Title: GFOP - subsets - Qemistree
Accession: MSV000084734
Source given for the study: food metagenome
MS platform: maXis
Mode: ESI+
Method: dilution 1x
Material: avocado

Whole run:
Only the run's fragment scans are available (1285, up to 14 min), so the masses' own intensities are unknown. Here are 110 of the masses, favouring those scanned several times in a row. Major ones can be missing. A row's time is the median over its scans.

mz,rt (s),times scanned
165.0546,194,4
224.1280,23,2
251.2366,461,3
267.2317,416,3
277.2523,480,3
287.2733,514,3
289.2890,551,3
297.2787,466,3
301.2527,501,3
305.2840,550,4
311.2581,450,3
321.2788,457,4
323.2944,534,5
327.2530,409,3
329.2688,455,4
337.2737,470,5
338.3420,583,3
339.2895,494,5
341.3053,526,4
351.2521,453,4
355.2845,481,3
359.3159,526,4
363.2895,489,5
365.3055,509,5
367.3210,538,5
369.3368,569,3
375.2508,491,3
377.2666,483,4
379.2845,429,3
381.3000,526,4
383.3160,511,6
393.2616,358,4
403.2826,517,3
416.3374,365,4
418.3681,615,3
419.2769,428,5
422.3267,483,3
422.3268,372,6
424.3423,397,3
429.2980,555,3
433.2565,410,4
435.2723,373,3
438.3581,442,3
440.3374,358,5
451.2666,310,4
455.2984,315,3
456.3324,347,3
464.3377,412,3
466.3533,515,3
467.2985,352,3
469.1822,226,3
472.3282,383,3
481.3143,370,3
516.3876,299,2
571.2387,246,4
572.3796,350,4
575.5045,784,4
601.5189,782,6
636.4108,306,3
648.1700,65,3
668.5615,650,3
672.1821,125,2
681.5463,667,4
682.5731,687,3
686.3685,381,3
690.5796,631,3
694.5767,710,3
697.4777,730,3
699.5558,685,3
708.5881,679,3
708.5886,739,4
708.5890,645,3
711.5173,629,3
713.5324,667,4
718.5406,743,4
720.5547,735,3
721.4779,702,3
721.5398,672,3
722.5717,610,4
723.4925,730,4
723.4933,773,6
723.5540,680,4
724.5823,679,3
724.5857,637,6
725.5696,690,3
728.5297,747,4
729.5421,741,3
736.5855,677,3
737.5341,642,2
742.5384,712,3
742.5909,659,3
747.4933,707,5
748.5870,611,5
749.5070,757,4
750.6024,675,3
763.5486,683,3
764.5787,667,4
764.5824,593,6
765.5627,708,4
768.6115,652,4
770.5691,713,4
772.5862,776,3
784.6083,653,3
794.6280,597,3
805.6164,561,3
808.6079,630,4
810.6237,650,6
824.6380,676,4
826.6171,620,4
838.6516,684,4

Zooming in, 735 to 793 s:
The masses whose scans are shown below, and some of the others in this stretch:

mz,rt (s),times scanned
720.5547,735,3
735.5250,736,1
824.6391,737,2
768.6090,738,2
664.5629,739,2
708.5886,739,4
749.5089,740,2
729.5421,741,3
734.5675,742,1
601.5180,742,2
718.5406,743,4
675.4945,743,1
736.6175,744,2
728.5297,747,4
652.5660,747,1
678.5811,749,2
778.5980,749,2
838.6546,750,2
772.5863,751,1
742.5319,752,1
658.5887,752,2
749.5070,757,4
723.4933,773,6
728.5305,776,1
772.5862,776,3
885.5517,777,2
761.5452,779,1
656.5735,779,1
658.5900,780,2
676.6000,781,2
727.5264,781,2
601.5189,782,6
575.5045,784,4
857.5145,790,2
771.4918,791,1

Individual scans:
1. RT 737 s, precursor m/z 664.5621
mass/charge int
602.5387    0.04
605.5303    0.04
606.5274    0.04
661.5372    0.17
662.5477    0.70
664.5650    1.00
Likely inorganic or metal-containing ion. (p = 0.65)

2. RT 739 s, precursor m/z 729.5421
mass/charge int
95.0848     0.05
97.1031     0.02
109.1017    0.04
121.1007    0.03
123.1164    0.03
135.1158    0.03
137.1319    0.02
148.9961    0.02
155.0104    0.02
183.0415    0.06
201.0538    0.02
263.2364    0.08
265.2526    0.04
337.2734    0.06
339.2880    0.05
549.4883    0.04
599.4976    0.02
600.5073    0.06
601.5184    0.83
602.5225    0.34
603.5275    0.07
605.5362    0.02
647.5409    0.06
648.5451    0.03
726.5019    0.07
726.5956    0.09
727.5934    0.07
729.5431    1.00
[M+H]+ of C41H77O8P; probably CCCCCC=CCC=CCCCCCCCC(=O)OC(COC(=O)CCCCCCCCCCCCCCCCC)COP(=O)(O)OCC or a near isomer. Another ion of the same compound would help confirm this. (p = 0.74).
Peak assignments:
  95.0848 C7H11+
  109.1017 C8H13+
  183.0415 C5H12O5P+
  263.2364 C18H31O+
  265.2526 C18H33O+
  337.2734 C21H37O3+
  549.4883 C35H65O4+
  601.5184 C39H69O4+
  647.5409 C37H76O6P+
  729.5431 C41H78O8P+ precursor

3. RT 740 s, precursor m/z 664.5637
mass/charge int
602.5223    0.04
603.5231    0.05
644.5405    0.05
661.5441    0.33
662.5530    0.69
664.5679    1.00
Likely inorganic or metal-containing ion. (p = 0.65)

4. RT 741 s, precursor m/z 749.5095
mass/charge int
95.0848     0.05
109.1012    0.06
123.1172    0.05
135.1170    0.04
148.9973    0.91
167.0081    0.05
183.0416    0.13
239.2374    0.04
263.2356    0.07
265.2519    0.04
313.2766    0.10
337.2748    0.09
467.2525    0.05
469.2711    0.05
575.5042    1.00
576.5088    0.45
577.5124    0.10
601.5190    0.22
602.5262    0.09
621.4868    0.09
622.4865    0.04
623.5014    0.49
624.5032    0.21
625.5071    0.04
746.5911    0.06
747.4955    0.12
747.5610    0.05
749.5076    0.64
C41H75NaO8P+; most likely C41H75O8P as [M+Na]+. No structure assigned. This scan alone may not settle the call. (p = 0.85).
Peak assignments:
  95.0848 C7H11+
  109.1012 C8H13+
  123.1172 C9H15+
  148.9973 C2H7NaO4P+
  167.0081 C2H9NaO5P+
  239.2374 C16H31O+
  263.2356 C16H32NaO+
  337.2748 C21H37O3+
  467.2525 C23H41NaO6P+
  575.5042 C37H67O4+
  749.5076 C41H75NaO8P+ precursor

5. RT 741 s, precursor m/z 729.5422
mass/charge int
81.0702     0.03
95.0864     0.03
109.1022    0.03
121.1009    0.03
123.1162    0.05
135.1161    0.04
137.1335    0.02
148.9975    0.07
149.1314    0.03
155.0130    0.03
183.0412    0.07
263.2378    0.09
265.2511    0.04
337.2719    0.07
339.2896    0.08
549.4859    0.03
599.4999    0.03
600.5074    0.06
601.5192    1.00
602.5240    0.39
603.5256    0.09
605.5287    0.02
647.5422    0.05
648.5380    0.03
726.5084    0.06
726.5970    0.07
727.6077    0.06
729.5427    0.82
Tentatively CCCCCC=CCC=CCCCCCCCC(=O)OC(COC(=O)CCCCCCCCCCCCCCCCC)COP(=O)(O)OCC or a related isomer (C41H77O8P, [M+H]+). Another ion of the same compound would help confirm this. (p = 0.68).
Peak assignments:
  123.1162 C9H15+
  183.0412 C5H12O5P+
  263.2378 C18H31O+
  339.2896 C21H39O3+
  601.5192 C39H69O4+
  729.5427 C41H78O8P+ precursor

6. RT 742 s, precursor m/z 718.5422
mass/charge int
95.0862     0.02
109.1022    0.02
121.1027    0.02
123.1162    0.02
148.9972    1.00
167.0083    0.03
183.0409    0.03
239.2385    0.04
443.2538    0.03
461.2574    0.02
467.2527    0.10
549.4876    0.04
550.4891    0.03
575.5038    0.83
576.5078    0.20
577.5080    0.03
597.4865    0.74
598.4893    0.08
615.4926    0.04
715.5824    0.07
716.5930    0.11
Ion formula C39H77NO8P+; adduct and structure open. (p = 0.93).
Peak assignments:
  549.4876 C35H65O4+
  575.5038 C37H67O4+
  597.4865 C32H70O7P+

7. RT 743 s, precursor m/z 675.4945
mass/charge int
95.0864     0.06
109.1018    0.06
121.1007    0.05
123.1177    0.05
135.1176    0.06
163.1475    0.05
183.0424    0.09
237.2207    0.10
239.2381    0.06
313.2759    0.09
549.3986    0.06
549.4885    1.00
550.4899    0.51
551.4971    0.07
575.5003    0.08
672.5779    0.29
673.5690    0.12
Tentatively CCCCCCCCCC=CCCCCCCCC(=O)OC(COC(=O)CCCCCCCCCCCC)COP(=O)(O)OCC or a related isomer (C37H71O8P, [M+H]+). (p = 0.53).
Peak assignments:
  95.0864 C7H11+
  109.1018 C8H13+
  123.1177 C9H15+
  163.1475 C12H19+
  183.0424 C5H12O5P+
  237.2207 C16H29O+
  239.2381 C16H31O+
  549.4885 C35H65O4+

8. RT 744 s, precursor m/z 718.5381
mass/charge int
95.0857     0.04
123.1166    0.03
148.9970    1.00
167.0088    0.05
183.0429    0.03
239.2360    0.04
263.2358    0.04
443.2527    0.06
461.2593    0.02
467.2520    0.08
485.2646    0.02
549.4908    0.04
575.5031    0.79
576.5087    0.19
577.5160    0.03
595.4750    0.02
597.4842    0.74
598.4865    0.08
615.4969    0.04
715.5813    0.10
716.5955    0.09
Ion formula C39H77NO8P+; adduct and structure open. (p = 0.93).
Peak assignments:
  95.0857 C7H11+
  575.5031 C37H67O4+
  597.4842 C32H70O7P+

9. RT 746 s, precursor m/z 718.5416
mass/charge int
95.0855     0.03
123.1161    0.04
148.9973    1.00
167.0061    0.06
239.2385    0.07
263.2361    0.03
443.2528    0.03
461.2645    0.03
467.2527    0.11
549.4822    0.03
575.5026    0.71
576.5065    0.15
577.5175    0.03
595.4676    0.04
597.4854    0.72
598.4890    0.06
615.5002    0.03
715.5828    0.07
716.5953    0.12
Ion formula C39H77NO8P+; adduct and structure open. (p = 0.93).
Peak assignments:
  575.5026 C37H67O4+
  597.4854 C32H70O7P+

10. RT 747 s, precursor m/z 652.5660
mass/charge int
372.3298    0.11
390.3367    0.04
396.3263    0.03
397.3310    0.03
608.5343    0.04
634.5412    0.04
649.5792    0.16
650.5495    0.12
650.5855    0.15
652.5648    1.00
Likely inorganic or metal-containing ion. (p = 0.65)

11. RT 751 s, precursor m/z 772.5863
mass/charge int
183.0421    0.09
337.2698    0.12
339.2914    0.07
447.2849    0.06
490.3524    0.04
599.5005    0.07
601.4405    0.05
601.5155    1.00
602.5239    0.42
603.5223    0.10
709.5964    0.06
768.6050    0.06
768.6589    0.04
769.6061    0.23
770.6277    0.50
Tentative composition C43H83NO8P+. This spectrum alone may not be enough to confirm it.

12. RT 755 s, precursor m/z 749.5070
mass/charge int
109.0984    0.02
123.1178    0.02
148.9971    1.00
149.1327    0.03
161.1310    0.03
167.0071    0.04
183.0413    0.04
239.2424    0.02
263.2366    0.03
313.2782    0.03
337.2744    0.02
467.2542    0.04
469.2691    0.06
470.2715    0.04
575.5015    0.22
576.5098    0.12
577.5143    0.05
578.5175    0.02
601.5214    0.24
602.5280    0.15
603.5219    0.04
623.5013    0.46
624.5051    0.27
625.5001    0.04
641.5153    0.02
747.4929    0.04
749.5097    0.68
C41H75NaO8P+; most likely C41H75O8P as [M+Na]+. No structure assigned. (p = 0.93).
Peak assignments:
  148.9971 C2H7NaO4P+
  467.2542 C23H41NaO6P+
  469.2691 C23H43NaO6P+
  575.5015 C35H68NaO4+
  601.5214 C39H69O4+
  602.5280 C39H70O4+•
  749.5097 C41H75NaO8P+ precursor

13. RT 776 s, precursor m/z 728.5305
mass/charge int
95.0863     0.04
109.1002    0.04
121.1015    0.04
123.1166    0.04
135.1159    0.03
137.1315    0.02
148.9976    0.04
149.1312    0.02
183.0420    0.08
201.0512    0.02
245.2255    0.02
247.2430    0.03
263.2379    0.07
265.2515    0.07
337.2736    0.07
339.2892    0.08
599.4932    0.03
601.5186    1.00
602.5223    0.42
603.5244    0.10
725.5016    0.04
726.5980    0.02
Tentatively CCCCCC=CCC=CCCCCCCCC(=O)OC(COC(=O)CCCCCCCC=CCCCCCCCC)COP(=O)(O)OCC or a related isomer (C41H75O8P, [M+H]+). What was isolated is the M+1 isotope of that ion. (p = 0.54)

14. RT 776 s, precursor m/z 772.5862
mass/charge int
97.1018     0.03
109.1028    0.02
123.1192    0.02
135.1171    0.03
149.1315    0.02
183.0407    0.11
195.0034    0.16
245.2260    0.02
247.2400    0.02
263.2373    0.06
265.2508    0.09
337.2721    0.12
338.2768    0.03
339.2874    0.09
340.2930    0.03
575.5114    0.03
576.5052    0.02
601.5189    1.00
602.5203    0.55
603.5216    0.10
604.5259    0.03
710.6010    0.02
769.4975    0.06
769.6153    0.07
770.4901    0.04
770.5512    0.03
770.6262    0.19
Tentatively the lipid PA 40:3 (C43H79O8P, [M+NH4]+). (p = 0.69).
Peak assignments:
  263.2373 C18H31O+
  601.5189 C39H69O4+

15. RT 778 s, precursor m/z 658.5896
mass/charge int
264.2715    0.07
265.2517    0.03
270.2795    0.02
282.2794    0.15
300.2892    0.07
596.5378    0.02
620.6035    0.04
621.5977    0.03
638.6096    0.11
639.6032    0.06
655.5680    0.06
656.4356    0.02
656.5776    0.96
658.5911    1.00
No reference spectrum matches. Candidate ion formulas, none certain: C39H81NO4P+, score 0.19; C46H76NO+, score 0.14.

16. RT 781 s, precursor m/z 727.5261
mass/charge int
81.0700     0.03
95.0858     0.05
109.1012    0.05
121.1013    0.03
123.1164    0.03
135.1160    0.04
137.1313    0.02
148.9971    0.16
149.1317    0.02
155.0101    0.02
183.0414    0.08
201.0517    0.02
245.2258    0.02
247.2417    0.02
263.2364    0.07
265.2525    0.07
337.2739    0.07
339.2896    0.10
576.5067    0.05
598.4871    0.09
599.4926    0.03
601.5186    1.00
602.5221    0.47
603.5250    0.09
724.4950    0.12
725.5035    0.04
Tentatively CCCCCC=CCC=CCCCCCCCC(=O)OC(COC(=O)CCCCCCCC=CCCCCCCCC)COP(=O)(O)OCC or a related isomer (C41H75O8P, [M+H]+). (p = 0.60).
Peak assignments:
  95.0858 C7H11+
  109.1012 C8H13+
  183.0414 C5H12O5P+
  263.2364 C18H31O+
  265.2525 C18H33O+
  337.2739 C21H37O3+
  339.2896 C21H39O3+
  601.5186 C39H69O4+

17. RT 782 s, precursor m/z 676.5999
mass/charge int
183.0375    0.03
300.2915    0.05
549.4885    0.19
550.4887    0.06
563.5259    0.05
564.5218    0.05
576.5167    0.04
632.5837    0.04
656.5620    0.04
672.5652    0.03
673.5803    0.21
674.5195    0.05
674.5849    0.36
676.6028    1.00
Likely inorganic or metal-containing ion. (p = 0.80)

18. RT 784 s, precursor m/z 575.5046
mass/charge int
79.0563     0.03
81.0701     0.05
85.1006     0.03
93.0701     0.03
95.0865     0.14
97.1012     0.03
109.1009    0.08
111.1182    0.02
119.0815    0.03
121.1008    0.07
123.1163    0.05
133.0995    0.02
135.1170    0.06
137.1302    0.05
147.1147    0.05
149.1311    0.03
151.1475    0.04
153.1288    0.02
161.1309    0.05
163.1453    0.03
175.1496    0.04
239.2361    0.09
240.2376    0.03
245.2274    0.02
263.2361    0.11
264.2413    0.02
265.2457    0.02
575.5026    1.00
C37H67O4+; most likely C37H68O5 as [M+H-H2O]+. No structure assigned.

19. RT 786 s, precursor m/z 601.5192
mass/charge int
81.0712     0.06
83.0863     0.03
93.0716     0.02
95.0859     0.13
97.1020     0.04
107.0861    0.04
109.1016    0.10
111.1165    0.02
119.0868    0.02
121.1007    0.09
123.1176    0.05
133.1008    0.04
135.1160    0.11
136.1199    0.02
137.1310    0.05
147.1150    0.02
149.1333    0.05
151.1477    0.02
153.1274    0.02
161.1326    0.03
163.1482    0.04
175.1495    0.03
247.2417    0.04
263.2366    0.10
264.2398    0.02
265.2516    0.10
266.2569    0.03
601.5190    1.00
C39H69O4+; most likely C39H70O5 as [M+H-H2O]+. No structure assigned. (p = 0.90).
Peak assignments:
  83.0863 C6H11+
  95.0859 C7H11+
  97.1020 C7H13+
  107.0861 C8H11+
  109.1016 C8H13+
  111.1165 C8H15+
  123.1176 C9H15+
  133.1008 C10H13+
  149.1333 C11H17+
  151.1477 C11H19+
  153.1274 C10H17O+
  161.1326 C12H17+
  163.1482 C12H19+
  247.2417 C18H31+
  263.2366 C18H31O+
  601.5190 C39H69O4+ precursor

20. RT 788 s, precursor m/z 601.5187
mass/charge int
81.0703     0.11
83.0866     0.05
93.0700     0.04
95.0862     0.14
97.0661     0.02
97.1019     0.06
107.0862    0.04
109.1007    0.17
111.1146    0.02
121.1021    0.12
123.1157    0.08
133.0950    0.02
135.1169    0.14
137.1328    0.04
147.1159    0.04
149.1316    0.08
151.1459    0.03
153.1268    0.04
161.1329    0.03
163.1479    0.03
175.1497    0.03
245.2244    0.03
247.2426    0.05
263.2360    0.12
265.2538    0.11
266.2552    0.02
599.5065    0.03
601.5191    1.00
C39H69O4+; most likely C39H70O5 as [M+H-H2O]+. No structure assigned. (p = 0.81).
Peak assignments:
  81.0703 C6H9+
  83.0866 C6H11+
  93.0700 C7H9+
  95.0862 C7H11+
  97.1019 C7H13+
  107.0862 C8H11+
  109.1007 C8H13+
  137.1328 C10H17+
  153.1268 C10H17O+
  161.1329 C12H17+
  163.1479 C12H19+
  247.2426 C18H31+
  265.2538 C18H33O+
  601.5191 C39H69O4+ precursor

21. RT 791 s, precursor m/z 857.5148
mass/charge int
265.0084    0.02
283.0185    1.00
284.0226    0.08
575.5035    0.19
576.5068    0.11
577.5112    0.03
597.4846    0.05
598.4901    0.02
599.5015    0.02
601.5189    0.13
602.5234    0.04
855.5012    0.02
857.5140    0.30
C43H79NaO13P+; most likely C43H79O13P as [M+Na]+. No structure assigned. (p = 0.99). Likely class: Glycerophospholipids.
Peak assignments:
  283.0185 C6H13NaO9P+
  857.5140 C43H79NaO13P+ precursor

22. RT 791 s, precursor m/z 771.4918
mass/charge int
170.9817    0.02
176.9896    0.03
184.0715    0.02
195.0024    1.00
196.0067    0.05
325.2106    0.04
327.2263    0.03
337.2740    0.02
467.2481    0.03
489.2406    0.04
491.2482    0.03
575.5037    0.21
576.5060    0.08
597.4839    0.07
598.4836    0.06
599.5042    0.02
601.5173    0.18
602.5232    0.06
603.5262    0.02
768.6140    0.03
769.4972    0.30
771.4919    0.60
Tentative composition C40H72N2O10P+.

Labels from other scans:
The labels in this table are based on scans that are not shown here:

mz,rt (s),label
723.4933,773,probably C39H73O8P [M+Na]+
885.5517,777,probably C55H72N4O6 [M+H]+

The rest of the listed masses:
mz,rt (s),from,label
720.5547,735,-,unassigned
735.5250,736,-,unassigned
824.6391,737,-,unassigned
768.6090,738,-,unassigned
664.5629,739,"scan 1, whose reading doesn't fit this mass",unassigned
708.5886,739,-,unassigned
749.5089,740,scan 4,probably C41H75O8P [M+Na]+
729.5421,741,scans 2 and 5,"likely CCCCCC=CCC=CCCCCCCCC(=O)OC(COC(=O)CCCCCCCCCCCCCCCCC)COP(=O)(O)OCC or an isomer, C41H77O8P [M+H]+"
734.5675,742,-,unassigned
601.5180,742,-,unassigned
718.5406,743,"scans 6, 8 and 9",C39H77NO8P+
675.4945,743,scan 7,"tentatively CCCCCCCCCC=CCCCCCCCC(=O)OC(COC(=O)CCCCCCCCCCCC)COP(=O)(O)OCC or an isomer, C37H71O8P [M+H]+"
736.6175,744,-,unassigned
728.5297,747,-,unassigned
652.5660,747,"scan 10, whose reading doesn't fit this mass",unassigned
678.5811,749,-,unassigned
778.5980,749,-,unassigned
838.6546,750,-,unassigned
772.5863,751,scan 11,tentatively C43H83NO8P+
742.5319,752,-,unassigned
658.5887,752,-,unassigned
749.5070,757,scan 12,probably C41H75O8P [M+Na]+
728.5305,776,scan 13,perhaps an isotope peak of C41H76O8P+
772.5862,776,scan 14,"tentatively PA 40:3, C43H79O8P [M+NH4]+"
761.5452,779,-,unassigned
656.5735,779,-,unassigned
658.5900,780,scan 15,unassigned
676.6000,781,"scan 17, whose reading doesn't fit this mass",unassigned
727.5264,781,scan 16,"tentatively CCCCCC=CCC=CCCCCCCCC(=O)OC(COC(=O)CCCCCCCC=CCCCCCCCC)COP(=O)(O)OCC or an isomer, C41H75O8P [M+H]+"
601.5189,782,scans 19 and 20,probably C39H70O5 [M+H-H2O]+
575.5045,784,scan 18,probably C37H68O5 [M+H-H2O]+
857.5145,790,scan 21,probably C43H79O13P [M+Na]+
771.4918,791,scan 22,tentatively C40H72N2O10P+